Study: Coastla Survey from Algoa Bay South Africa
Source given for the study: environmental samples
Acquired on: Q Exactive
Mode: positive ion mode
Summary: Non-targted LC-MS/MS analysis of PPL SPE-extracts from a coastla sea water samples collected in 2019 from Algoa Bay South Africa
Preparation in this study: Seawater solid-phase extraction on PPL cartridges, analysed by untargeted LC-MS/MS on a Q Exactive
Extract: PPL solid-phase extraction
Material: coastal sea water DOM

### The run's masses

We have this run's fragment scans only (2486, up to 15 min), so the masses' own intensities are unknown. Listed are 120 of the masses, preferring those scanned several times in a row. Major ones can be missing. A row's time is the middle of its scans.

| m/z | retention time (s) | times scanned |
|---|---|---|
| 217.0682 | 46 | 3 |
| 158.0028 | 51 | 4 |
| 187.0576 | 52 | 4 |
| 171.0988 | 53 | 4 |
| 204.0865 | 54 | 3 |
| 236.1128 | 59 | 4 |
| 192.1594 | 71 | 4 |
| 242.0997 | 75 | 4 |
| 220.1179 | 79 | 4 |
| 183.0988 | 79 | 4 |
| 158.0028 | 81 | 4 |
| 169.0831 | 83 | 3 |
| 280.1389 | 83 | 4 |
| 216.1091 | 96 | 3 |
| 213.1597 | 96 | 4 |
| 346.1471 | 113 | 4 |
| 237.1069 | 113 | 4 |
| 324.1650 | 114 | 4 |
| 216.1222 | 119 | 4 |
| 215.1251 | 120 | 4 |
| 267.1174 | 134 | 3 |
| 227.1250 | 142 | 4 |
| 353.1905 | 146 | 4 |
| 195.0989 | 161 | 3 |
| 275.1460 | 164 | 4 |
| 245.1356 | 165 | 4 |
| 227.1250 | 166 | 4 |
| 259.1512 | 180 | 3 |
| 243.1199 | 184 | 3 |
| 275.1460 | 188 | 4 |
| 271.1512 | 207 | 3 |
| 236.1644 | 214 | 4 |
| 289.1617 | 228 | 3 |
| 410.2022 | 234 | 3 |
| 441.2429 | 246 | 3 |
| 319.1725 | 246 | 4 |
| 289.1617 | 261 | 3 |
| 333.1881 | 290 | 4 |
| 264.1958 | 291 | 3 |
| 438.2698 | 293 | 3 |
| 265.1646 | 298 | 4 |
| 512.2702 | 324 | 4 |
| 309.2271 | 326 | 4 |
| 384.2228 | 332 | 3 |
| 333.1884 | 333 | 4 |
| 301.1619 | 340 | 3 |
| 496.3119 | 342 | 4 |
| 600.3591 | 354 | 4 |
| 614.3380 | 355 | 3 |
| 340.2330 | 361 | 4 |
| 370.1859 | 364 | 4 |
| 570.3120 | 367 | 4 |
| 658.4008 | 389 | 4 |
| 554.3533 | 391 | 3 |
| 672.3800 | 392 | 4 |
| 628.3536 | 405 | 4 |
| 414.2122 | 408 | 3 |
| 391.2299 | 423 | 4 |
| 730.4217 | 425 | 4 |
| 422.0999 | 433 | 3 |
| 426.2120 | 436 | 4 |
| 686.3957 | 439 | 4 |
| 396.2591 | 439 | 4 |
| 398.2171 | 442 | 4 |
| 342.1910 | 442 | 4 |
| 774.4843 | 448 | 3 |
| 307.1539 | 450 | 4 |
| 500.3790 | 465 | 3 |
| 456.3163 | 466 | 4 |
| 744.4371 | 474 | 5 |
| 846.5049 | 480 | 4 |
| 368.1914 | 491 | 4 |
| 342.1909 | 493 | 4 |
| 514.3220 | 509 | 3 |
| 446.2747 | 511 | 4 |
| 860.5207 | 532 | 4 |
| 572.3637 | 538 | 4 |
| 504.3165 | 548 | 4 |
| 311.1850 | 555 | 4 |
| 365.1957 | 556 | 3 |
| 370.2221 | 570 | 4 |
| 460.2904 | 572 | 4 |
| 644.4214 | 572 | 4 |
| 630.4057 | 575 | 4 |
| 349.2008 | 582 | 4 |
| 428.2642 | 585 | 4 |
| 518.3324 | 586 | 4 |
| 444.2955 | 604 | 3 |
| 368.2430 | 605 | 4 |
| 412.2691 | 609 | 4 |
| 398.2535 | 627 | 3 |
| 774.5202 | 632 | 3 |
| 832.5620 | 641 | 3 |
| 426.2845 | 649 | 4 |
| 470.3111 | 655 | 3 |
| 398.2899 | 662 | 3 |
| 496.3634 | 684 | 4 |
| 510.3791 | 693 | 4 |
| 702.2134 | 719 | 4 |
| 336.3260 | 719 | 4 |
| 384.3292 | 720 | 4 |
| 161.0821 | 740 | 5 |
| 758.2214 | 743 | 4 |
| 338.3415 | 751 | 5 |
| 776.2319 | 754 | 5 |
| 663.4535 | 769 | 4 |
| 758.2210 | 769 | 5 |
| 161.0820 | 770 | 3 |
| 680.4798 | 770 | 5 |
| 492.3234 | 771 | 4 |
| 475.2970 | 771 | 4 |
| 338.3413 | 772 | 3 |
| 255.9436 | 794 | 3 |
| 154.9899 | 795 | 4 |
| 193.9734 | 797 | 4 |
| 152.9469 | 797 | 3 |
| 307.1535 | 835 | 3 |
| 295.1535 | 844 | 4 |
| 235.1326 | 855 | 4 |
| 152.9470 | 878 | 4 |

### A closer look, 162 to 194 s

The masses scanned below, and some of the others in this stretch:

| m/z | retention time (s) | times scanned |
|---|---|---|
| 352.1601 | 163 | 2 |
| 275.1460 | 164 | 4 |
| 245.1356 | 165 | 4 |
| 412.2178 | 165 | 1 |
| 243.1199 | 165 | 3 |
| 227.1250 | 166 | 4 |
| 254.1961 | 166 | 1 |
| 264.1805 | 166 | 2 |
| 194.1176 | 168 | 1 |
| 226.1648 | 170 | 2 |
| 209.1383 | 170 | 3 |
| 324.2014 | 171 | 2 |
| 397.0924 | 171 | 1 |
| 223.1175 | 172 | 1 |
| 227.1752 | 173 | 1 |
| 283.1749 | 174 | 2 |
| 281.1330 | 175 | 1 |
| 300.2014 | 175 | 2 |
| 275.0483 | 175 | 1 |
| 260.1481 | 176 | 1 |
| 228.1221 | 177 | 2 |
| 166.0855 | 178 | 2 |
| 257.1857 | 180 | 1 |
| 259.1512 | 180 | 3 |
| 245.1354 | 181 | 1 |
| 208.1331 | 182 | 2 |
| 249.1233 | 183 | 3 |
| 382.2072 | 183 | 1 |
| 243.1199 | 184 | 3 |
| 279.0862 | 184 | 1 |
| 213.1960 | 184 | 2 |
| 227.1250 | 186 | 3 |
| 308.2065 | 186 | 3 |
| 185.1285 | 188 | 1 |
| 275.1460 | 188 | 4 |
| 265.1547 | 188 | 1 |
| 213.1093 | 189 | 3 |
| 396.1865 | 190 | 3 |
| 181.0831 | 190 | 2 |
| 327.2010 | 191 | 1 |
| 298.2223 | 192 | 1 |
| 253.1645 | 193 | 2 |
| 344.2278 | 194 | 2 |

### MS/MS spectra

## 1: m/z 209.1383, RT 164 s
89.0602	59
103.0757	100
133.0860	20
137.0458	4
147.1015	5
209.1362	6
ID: Composition C9H21O5+; not identified further. (p = 1.00). Likely class: Organooxygen compounds.
Peak formulas, by exact mass:
- 209.1362: C9H21O5+ (precursor)
- 147.1015: C7H15O3+ (C2H6O2 lost)
- 133.0860: C6H13O3+ (C3H8O2 lost)
- 103.0757: C5H11O2+ (C4H10O3 lost)
- 89.0602: C4H9O2+ (C5H12O3 lost)

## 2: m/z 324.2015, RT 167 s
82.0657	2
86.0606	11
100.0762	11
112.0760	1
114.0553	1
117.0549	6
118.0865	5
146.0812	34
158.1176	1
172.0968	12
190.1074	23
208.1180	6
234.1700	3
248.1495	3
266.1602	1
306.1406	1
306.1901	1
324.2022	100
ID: Tentative composition C14H30NO7+. (p = 0.82).
Peak formulas, by exact mass:
- 324.2022: C14H30NO7+ (precursor)
- 248.1495: C11H22NO5+ (C3H8O2 lost)
- 234.1700: C11H24NO4+ (C3H6O3 lost)
- 208.1180: C8H18NO5+ (C6H12O2 lost)
- 190.1074: C8H16NO4+ (C6H14O3 lost)
- 172.0968: C8H14NO3+
- 146.0812: C6H12NO3+ (C8H18O4 lost)
- 118.0865: C5H12NO2+
- 117.0549: C5H9O3+
- 114.0553: C5H8NO2+
- 100.0762: C5H10NO+
- 86.0606: C4H8NO+
- 82.0657: C5H8N+

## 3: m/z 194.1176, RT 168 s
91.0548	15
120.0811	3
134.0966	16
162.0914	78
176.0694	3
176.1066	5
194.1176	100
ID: C11H16NO2+; most likely C11H15NO2 as [M+H]+. No structure assigned. (p = 0.88).
Peak formulas, by exact mass:
- 194.1176: C11H16NO2+ (precursor)
- 176.1066: C11H14NO+ (H2O lost)
- 162.0914: C10H12NO+ (CH4O lost)
- 134.0966: C9H12N+ (C2H4O2 lost)
- 91.0548: C7H7+ (C4H9NO2 lost)

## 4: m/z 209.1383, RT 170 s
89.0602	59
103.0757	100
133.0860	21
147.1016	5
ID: Composition C9H21O5+; not identified further. (p = 1.00). Likely class: Organooxygen compounds.
Peak formulas, by exact mass:
- 147.1016: C7H15O3+ (C2H6O2 lost)
- 133.0860: C6H13O3+ (C3H8O2 lost)
- 103.0757: C5H11O2+ (C4H10O3 lost)
- 89.0602: C4H9O2+ (C5H12O3 lost)

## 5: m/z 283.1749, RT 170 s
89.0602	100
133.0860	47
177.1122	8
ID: Level 2: Hexaethylene glycol | C12H26O7 | [M+H]+ | O(CCOCCOCCO)CCOCCOCCO Regioisomers cannot be ruled out by MS2.
Peak formulas, by exact mass:
- 177.1122: C8H17O4+ (*CCOCCOCCOCCO)
- 133.0860: C6H13O3+ (*CCOCCOCCO)
- 89.0602: C4H9O2+ (*CCOCCO)

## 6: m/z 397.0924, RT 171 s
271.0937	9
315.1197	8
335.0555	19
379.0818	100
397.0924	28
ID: Precursor loses H2O to 379.0818. Ranked ion formulas (unconfirmed): C19H17ClF3N2O2+ 0.75. If right, neutral C19H16ClF3N2O2, [M+H]+. If C19H17ClF3N2O2+: assigned product ions: 379.0818 C19H15ClF3N2O+, 335.0555 C17H11ClF3N2+, 315.1197 C19H17F2O2+.

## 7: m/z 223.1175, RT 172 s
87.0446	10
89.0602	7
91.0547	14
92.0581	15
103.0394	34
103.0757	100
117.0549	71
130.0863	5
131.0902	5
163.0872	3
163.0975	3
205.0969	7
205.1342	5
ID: C9H19O6+; most likely C9H18O6 as [M+H]+. No structure assigned. (p = 0.96). Likely class: Carboxylic acids and derivatives.
Peak formulas, by exact mass:
- 117.0549: C5H9O3+ (C4H10O3 lost)
- 103.0757: C5H11O2+ (C4H8O4 lost)
- 103.0394: C4H7O3+ (C5H12O3 lost)
- 91.0547: C7H7+
- 89.0602: C4H9O2+ (C5H10O4 lost)
- 87.0446: C4H7O2+ (C5H12O4 lost)

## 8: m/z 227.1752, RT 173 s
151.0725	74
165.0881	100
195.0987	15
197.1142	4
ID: Tentative composition C12H23N2O2+. A better scan would help confirm this. Much of the strong signal is not assigned to this ion.

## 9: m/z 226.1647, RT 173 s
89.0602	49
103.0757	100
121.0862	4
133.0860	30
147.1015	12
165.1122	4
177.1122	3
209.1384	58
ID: Likely COCCOCCOCCOCCO (C9H20O5, [M+NH4]+). (p = 0.81). Likely class: Organooxygen compounds.
Peak formulas, by exact mass:
- 209.1384: C9H21O5+ (NH3 lost)
- 165.1122: C7H17O4+ (C2H7NO lost)
- 147.1015: C7H15O3+ (*CCOCCOCCOC)
- 133.0860: C6H13O3+
- 103.0757: C5H11O2+ (*CCOCCOC)
- 89.0602: C4H9O2+
Structure candidates for C9H20O5 [M+NH4]+, most likely first:
- 0.81 COCCOCCOCCOCCO
- 0.19 not listed

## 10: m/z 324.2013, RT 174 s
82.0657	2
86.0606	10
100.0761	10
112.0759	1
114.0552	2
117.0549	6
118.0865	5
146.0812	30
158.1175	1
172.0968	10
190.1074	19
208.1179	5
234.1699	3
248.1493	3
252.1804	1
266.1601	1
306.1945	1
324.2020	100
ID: Tentative composition C14H30NO7+. (p = 0.82).
Peak formulas, by exact mass:
- 324.2020: C14H30NO7+ (precursor)
- 248.1493: C11H22NO5+ (C3H8O2 lost)
- 234.1699: C11H24NO4+ (C3H6O3 lost)
- 208.1179: C8H18NO5+ (C6H12O2 lost)
- 190.1074: C8H16NO4+ (C6H14O3 lost)
- 172.0968: C8H14NO3+
- 146.0812: C6H12NO3+ (C8H18O4 lost)
- 118.0865: C5H12NO2+
- 117.0549: C5H9O3+
- 114.0552: C5H8NO2+
- 100.0761: C5H10NO+
- 86.0606: C4H8NO+
- 82.0657: C5H8N+

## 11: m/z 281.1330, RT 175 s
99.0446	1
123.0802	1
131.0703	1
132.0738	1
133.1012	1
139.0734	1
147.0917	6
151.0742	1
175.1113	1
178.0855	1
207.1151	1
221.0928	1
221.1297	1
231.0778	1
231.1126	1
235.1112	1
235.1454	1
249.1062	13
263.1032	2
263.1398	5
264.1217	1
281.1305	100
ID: Precursor loses CH4O to 249.1062. Small ions: 147.0917 C9H11N2+, 131.0703 C6H11O3+, 99.0446 C5H7O2+.

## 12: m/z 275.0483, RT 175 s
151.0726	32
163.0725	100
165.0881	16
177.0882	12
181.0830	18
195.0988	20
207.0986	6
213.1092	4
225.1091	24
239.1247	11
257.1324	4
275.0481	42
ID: Composition C13H11N2O3S+; not identified further. A better scan would help confirm this. Much of the strong signal is not assigned to this ion.

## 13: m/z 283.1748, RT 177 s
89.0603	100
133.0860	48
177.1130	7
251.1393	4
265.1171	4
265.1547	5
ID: Likely Hexaethylene glycol, OCCOCCOCCOCCOCCOCCO (C12H26O7, [M+H]+). (p = 0.82). Likely class: Organooxygen compounds.
Peak formulas, by exact mass:
- 177.1130: C8H17O4+ (*CCOCCOCCOCCO)
- 133.0860: C6H13O3+ (*CCOCCOCCO)
- 89.0603: C4H9O2+ (*CCOCCO)
Structure candidates for C12H26O7 [M+H]+, most likely first:
- 0.82 Hexaethylene glycol, OCCOCCOCCOCCOCCOCCO
- 0.18 not listed

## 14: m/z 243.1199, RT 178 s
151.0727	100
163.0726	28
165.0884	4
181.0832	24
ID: Tentative composition C8H15N6O3+. (p = 0.61).
Peak formulas, by exact mass:
- 181.0832: C6H9N6O+ (C2H6O2 lost)
- 165.0884: C6H9N6+ (C2H6O3 lost)
- 163.0726: C6H7N6+

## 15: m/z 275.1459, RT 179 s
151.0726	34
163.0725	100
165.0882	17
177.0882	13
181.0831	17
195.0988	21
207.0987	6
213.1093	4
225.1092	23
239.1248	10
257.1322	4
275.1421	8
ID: Tentative composition C9H19N6O4+. (p = 0.61).
Peak formulas, by exact mass:
- 239.1248: C9H15N6O2+ (2 H2O lost)
- 225.1092: C8H13N6O2+
- 207.0987: C8H11N6O+
- 195.0988: C7H11N6O+
- 181.0831: C6H9N6O+
Structure candidates for C9H18N6O4 [M+H]+, most likely first:
- 0.09 COCN(CO)c1nc(N)nc(N(CO)COC)n1 (in silico)
- 0.07 COCN(COC)c1nc(N)nc(N(CO)CO)n1
- 0.04 COCNc1nc(NCOC)nc(N(CO)CO)n1
- 0.80 not listed

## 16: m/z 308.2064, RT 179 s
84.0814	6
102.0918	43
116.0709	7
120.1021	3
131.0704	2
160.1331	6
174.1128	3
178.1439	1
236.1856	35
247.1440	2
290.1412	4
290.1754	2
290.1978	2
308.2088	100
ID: Tentative composition C14H30NO6+. (p = 0.53).
Peak formulas, by exact mass:
- 308.2088: C14H30NO6+ (precursor)
- 236.1856: C11H26NO4+ (C3H4O2 lost)
- 174.1128: C8H16NO3+ (C6H14O3 lost)
- 160.1331: C8H18NO2+ (C6H12O4 lost)
- 131.0704: C6H11O3+ (C8H19NO3 lost)
- 120.1021: C5H14NO2+ (C9H16O4 lost)
- 116.0709: C5H10NO2+ (C9H20O4 lost)
- 102.0918: C5H12NO+
- 84.0814: C5H10N+

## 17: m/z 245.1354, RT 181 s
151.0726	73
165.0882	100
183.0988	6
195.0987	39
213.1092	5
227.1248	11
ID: C8H17N6O3+; most likely C8H16N6O3 as [M+H]+. No structure assigned. (p = 0.70).
Peak formulas, by exact mass:
- 227.1248: C8H15N6O2+ (H2O lost)
- 213.1092: C7H13N6O2+ (CH4O lost)
- 195.0987: C7H11N6O+
- 183.0988: C6H11N6O+ (C2H6O2 lost)
- 165.0882: C6H9N6+

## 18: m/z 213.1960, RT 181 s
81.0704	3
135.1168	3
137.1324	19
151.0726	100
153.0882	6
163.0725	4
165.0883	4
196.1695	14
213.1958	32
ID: Tentative composition C12H25N2O+. Much of the strong signal is not assigned to this ion.

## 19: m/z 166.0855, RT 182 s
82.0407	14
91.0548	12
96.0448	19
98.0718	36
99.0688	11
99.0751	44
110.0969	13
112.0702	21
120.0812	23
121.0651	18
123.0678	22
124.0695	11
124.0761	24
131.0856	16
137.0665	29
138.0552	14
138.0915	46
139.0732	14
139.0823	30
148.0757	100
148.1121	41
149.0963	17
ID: Precursor loses H2O to 148.0757, CO to 138.0915, C2H2O to 124.0761, CH2O2 to 120.0812. Small ions: 148.0757 C9H10NO+, 138.0915 C8H12NO+, 138.0552 C7H8NO2+, 124.0761 C7H10NO+, 121.0651 C8H9O+, 120.0812 C8H10N+, 110.0969 C7H12N+, 98.0718 C4H8N3+, 96.0448 C5H6NO+, 91.0548 C7H7+.

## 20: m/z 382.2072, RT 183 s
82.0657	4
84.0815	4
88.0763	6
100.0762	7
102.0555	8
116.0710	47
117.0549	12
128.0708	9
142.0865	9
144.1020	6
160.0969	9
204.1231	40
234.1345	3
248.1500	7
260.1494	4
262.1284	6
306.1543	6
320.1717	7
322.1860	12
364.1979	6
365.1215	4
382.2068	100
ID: C16H32NO9+; most likely C16H31NO9 as [M+H]+. No structure assigned. (p = 0.73).
Peak formulas, by exact mass:
- 382.2068: C16H32NO9+ (precursor)
- 364.1979: C16H30NO8+ (H2O lost)
- 322.1860: C14H28NO7+ (C2H4O2 lost)
- 320.1717: C14H26NO7+ (C2H6O2 lost)
- 306.1543: C13H24NO7+ (C3H8O2 lost)
- 262.1284: C11H20NO6+ (C5H12O3 lost)
- 260.1494: C12H22NO5+ (C4H10O4 lost)
- 248.1500: C11H22NO5+ (C5H10O4 lost)
- 234.1345: C10H20NO5+ (C6H12O4 lost)
- 204.1231: C9H18NO4+ (C7H14O5 lost)
- 160.0969: C7H14NO3+
- 144.1020: C7H14NO2+
- 142.0865: C7H12NO2+
- 128.0708: C6H10NO2+
- 117.0549: C5H9O3+
- 116.0710: C5H10NO2+
- 102.0555: C4H8NO2+
- 100.0762: C5H10NO+
- 88.0763: C4H10NO+
- 84.0815: C5H10N+
- 82.0657: C5H8N+

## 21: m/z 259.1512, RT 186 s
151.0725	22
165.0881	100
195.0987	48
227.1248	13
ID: C9H19N6O3+; most likely C9H18N6O3 as [M+H]+. No structure assigned. (p = 0.97). Likely class: Triazines.
Peak formulas, by exact mass:
- 227.1248: C8H15N6O2+ (CH4O lost)
- 195.0987: C7H11N6O+
- 165.0881: C6H9N6+
Structure candidates for C9H18N6O3 [M+H]+, most likely first:
- 0.45 COCNc1nc(NCOC)nc(NCOC)n1
- 0.24 COCNc1nc(N)nc(N(COC)COC)n1
- 0.31 not listed

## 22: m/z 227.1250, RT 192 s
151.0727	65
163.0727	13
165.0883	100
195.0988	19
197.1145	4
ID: Tentative composition C8H15N6O2+. This ion alone may not settle the call. (p = 0.58).
Peak formulas, by exact mass:
- 195.0988: C7H11N6O+ (CH4O lost)
- 165.0883: C6H9N6+ (C2H6O2 lost)
- 163.0727: C6H7N6+

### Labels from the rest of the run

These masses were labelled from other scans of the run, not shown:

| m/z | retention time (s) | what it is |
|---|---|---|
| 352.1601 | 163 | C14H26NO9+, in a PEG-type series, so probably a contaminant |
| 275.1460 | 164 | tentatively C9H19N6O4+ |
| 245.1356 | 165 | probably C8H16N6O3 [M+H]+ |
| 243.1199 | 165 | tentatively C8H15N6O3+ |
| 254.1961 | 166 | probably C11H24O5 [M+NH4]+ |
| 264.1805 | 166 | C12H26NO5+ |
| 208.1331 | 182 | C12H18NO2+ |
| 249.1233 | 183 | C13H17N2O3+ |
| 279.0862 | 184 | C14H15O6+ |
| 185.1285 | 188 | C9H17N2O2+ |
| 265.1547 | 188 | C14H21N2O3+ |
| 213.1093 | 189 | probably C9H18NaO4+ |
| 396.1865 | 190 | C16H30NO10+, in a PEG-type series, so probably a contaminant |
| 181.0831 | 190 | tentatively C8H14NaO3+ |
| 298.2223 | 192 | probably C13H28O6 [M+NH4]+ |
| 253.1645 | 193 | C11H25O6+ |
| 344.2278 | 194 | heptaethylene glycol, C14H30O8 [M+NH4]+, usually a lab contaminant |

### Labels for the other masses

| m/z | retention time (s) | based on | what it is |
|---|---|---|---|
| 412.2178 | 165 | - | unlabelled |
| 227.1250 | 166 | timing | probably [M+H-H2O]+ of the molecule that gives 245.1356 (C8H16N6O3) |
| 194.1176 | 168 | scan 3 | probably C11H15NO2 [M+H]+ |
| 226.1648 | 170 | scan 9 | likely COCCOCCOCCOCCO, C9H20O5 [M+NH4]+, usually a lab contaminant |
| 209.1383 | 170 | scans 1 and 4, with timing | probably [M+H]+ of the molecule that gives 226.1648 (likely COCCOCCOCCOCCO), usually a lab contaminant |
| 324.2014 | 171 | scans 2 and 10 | tentatively C14H30NO7+ |
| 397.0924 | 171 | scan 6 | unlabelled |
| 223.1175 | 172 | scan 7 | probably C9H18O6 [M+H]+ |
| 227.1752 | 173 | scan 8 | tentatively C12H23N2O2+ (the spectrum may be mixed) |
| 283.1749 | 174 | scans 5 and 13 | putatively Hexaethylene glycol, C12H26O7 [M+H]+, usually a lab contaminant |
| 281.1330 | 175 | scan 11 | unlabelled |
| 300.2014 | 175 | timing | probably [M+NH4]+ of the molecule that gives 283.1749 (putatively Hexaethylene glycol), usually a lab contaminant |
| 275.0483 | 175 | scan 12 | probably C13H11N2O3S+ (the spectrum may be mixed) |
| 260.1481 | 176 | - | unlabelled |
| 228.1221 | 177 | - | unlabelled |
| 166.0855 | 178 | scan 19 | unlabelled |
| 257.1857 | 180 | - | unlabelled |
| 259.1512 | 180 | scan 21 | probably C9H18N6O3 [M+H]+ |
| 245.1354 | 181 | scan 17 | probably C8H16N6O3 [M+H]+ |
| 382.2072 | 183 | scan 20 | probably C16H31NO9 [M+H]+ |
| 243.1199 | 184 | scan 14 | tentatively C8H15N6O3+ |
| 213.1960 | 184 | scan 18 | tentatively C12H25N2O+ (the spectrum may be mixed) |
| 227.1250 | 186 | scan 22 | tentatively C8H15N6O2+ |
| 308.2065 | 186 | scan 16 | tentatively C14H30NO6+ |
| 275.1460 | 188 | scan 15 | tentatively C9H19N6O4+ |
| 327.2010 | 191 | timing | probably [M+H]+ of the molecule that gives 344.2278 (heptaethylene glycol), usually a lab contaminant |

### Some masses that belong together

- At 165 s, 2 masses probably come from one molecule, C8H16N6O3: 245.1356 [M+H]+ and 227.1250 [M+H-H2O]+.
- At 170 s, 2 masses probably come from one molecule, likely COCCOCCOCCOCCO (C9H20O5), usually a lab contaminant: 226.1648 [M+NH4]+ and 209.1383 [M+H]+.
- At 174 s, 2 masses probably come from one molecule, putatively Hexaethylene glycol (C12H26O7), usually a lab contaminant: 283.1749 [M+H]+ and 300.2014 [M+NH4]+.
- At 194 s, 2 masses probably come from one molecule, heptaethylene glycol (C14H30O8), usually a lab contaminant: 344.2278 [M+NH4]+ and 327.2010 [M+H]+.